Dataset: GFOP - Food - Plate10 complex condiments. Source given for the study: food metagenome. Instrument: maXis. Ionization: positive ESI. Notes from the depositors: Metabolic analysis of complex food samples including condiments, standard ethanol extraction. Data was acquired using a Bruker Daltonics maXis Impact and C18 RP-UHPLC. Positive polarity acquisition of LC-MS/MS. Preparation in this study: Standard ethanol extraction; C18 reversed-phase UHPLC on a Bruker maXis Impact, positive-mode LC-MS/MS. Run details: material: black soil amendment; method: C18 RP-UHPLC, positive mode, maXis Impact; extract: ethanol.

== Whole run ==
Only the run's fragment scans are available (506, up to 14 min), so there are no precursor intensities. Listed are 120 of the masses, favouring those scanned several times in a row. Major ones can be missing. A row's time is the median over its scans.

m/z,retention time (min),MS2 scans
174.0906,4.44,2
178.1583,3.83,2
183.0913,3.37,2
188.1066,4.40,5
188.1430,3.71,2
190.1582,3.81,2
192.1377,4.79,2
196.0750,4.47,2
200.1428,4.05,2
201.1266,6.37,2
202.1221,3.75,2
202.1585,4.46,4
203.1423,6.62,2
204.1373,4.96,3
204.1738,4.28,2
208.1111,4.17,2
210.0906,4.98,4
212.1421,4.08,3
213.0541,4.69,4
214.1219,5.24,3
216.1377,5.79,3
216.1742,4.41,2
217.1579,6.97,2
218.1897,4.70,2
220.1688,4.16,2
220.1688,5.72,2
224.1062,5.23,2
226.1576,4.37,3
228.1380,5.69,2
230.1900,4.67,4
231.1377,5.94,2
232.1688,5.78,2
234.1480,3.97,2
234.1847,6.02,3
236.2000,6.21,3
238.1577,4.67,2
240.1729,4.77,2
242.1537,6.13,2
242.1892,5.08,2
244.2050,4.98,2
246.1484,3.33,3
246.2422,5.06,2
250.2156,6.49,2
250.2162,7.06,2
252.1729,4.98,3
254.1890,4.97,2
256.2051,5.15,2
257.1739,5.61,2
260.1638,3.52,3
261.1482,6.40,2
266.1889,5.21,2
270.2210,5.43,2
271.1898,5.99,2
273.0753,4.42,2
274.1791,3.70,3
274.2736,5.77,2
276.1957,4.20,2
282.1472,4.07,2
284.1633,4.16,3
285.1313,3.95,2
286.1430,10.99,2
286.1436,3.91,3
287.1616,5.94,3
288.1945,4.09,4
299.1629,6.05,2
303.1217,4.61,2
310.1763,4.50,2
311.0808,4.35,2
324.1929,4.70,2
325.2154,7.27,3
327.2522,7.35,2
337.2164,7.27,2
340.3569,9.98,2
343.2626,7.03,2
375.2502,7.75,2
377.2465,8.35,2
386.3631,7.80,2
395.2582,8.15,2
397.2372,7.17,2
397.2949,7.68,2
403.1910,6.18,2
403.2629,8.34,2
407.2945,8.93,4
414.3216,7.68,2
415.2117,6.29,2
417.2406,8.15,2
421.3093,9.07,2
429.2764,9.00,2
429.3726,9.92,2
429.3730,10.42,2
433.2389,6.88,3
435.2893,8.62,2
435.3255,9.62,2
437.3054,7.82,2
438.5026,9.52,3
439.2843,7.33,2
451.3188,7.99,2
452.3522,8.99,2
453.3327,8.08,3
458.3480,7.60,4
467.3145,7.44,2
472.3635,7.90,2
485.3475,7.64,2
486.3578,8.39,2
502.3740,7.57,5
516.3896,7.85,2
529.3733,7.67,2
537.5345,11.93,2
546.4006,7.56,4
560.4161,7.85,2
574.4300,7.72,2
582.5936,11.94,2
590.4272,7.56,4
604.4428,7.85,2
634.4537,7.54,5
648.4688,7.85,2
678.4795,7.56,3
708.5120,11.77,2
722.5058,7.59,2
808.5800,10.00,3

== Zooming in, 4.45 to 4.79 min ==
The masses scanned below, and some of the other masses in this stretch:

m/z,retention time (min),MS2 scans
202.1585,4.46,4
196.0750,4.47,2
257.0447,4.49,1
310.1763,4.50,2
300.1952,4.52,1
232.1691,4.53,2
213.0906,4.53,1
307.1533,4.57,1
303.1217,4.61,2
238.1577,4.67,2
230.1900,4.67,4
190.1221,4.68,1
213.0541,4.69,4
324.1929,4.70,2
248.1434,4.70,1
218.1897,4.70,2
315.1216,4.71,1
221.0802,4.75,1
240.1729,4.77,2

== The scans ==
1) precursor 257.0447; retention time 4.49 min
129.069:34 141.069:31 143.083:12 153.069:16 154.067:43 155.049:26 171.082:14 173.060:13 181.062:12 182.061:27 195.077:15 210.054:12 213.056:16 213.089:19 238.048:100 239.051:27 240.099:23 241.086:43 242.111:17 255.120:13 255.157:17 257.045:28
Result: Ion formula probably C14H9O5+. Some main peaks are unassigned, so the spectrum may be mixed.

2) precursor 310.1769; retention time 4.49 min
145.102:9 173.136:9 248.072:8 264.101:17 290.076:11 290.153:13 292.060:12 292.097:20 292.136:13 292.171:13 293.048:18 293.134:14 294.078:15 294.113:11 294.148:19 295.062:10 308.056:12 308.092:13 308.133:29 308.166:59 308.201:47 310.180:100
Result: No confident formula. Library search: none.

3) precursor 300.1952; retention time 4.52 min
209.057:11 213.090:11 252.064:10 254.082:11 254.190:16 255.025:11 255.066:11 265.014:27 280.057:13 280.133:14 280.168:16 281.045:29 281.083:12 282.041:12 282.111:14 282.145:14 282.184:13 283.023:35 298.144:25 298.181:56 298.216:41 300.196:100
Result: Ion formula probably C19H26NO2+. Some main peaks are unassigned, so the spectrum may be mixed.

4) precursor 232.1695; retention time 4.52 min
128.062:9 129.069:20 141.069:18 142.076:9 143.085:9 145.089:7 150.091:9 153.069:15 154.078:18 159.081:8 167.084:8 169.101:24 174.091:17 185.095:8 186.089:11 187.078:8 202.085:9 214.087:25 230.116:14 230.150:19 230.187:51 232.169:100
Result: Ion formula probably C15H22NO+.

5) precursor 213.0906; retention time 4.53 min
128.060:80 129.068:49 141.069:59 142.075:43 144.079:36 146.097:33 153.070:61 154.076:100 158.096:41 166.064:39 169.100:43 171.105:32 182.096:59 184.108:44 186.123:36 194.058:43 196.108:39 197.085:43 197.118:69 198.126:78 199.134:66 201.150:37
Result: Neutral losses: CO2 to 169.100, C2H4O2 to 153.070. Small ions: 141.069 C11H9+. No confident formula. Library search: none.

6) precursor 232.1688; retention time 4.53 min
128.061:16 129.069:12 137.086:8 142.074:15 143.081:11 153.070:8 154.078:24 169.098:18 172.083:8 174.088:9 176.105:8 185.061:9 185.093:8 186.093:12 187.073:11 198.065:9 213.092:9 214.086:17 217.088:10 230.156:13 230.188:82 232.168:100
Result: Ion formula probably C15H22NO+. This scan alone may not settle the call.

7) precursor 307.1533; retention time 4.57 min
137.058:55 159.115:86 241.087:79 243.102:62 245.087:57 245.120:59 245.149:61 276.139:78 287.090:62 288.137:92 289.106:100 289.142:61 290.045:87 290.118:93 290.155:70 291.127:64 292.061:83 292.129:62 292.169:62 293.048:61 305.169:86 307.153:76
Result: Ion formula probably C17H23O5+. This spectrum alone may not be enough to confirm it.

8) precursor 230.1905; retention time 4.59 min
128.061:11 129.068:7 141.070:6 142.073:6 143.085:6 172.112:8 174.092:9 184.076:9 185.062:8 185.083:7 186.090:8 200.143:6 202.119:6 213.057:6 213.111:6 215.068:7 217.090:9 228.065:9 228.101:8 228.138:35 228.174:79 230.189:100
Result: Ion C16H24N+, likely [M+H]+ of C16H23N; structure open.

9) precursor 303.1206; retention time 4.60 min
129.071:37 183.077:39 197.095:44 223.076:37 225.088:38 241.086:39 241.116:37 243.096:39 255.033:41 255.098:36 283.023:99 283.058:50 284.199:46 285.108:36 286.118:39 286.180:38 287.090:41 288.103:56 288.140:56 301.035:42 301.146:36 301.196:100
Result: Ion formula probably C15H20NaO5+.

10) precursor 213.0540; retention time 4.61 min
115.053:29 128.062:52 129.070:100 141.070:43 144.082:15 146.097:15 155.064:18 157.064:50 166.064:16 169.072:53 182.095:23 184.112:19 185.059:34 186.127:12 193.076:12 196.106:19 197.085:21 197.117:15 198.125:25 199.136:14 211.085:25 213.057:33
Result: Ion formula probably C13H9O3+.

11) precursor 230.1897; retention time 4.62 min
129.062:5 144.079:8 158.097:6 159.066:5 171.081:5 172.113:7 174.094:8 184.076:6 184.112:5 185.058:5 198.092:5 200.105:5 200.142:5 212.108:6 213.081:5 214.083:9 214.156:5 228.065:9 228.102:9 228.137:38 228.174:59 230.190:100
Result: Ion formula C16H24N+; adduct and structure open. This scan alone may not settle the call.

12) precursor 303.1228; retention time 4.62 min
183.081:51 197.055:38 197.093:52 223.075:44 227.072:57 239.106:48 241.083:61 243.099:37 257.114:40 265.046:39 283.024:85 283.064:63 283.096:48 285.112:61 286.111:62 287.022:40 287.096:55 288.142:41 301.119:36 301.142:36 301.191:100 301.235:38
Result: Ion formula C17H19O5+; adduct and structure open.

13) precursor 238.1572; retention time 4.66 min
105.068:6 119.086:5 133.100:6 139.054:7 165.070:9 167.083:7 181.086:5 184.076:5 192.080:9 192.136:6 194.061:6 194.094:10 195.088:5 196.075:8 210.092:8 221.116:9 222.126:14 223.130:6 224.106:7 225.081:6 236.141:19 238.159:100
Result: Small ions: 119.086 C9H11+. Candidate ion formulas, none certain: C10H25NO3P+, score 0.10. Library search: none.

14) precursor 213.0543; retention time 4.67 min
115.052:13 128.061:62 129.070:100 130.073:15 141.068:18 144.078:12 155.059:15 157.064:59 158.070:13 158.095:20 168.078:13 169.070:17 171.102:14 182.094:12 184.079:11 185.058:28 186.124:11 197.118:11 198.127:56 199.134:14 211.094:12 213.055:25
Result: Ion formula probably C13H9O3+. This scan alone may not settle the call.

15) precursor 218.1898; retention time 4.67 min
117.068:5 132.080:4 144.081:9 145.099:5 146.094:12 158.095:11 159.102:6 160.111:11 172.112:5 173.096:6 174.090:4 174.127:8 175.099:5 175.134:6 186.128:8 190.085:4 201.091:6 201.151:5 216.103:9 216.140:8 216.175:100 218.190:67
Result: Ion C15H24N+, likely [M+H]+ of C15H23N; structure open.

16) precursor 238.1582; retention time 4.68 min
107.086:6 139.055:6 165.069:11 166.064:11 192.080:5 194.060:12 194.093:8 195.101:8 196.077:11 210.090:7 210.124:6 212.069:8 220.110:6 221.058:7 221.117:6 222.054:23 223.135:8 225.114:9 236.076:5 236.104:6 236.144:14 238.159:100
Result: Small ions: 139.055 C11H7+, 107.086 C8H11+. No confident formula. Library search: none.

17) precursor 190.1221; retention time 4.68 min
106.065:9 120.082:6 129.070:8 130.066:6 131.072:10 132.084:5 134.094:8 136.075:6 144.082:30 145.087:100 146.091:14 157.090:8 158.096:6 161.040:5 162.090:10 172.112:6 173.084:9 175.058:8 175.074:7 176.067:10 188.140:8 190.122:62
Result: Ion C12H16NO+, likely [M+H]+ of C12H15NO; structure open.

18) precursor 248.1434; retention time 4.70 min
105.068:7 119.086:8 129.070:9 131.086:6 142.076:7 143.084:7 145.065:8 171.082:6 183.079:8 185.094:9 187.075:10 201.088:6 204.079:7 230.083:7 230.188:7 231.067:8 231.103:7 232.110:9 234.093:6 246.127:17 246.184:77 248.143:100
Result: Small ions: 131.086 C10H11+, 129.070 C10H9+. No confident formula. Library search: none.

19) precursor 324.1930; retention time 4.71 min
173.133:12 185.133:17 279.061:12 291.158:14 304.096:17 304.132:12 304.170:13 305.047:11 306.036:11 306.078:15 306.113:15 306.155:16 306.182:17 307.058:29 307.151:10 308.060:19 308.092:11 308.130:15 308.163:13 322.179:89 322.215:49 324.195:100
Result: Neutral losses: H2O to 306.182. Small ions: 173.133 C13H17+. No confident formula. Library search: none.

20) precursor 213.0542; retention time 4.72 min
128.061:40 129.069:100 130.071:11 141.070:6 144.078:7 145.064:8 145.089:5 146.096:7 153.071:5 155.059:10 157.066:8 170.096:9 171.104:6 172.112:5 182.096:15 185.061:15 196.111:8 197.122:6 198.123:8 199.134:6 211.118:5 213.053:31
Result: Ion formula probably C13H9O3+. This scan alone may not settle the call.
Peak assignments: 128.061 = C10H8+• | 129.069 = C10H9+ | 141.070 = C11H9+ | 213.053 = precursor

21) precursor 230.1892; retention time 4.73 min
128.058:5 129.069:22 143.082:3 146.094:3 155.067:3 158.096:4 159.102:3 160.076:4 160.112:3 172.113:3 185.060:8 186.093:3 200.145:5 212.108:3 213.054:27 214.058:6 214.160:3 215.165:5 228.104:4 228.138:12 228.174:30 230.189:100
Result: Ion formula probably C16H24N+. This scan alone may not settle the call.

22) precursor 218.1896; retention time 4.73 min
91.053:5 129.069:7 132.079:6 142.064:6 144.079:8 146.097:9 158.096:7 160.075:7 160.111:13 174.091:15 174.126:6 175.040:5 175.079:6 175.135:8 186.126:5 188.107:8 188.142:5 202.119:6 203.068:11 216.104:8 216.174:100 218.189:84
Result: Ion formula C15H24N+; adduct and structure open.

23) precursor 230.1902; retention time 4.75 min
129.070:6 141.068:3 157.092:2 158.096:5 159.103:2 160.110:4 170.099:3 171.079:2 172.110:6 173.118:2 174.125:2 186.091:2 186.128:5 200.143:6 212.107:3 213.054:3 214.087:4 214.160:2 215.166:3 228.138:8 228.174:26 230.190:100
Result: Ion formula C16H24N+; adduct and structure open. This scan alone may not settle the call.

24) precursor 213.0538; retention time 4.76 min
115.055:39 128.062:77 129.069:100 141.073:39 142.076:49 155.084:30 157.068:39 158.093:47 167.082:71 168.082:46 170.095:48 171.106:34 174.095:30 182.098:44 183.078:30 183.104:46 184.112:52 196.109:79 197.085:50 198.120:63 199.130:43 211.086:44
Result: No confident formula. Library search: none.

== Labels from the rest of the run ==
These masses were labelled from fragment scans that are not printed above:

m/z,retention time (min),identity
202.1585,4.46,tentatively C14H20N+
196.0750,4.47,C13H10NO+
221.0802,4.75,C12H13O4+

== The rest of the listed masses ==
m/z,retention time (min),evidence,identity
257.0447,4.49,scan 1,tentatively C14H9O5+ (the spectrum may be mixed)
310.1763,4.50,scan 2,unknown
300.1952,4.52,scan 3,tentatively C19H26NO2+ (the spectrum may be mixed)
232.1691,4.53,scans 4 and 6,tentatively C15H22NO+
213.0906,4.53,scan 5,unknown
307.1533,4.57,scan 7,tentatively C17H23O5+
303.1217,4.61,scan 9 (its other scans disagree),tentatively C15H20NaO5+
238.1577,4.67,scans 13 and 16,unknown
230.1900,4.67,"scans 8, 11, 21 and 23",probably C16H23N [M+H]+
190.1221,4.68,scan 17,probably C12H15NO [M+H]+
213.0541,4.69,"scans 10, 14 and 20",tentatively C13H9O3+
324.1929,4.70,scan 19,unknown
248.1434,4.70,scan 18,unknown
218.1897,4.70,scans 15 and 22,probably C15H23N [M+H]+
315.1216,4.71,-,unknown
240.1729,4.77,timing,probably [M+Na]+ of the molecule that gives 218.1897 (C15H23N)

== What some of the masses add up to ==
- At 4.70 min, 2 masses probably come from one molecule, C15H23N: 218.1897 [M+H]+ and 240.1729 [M+Na]+.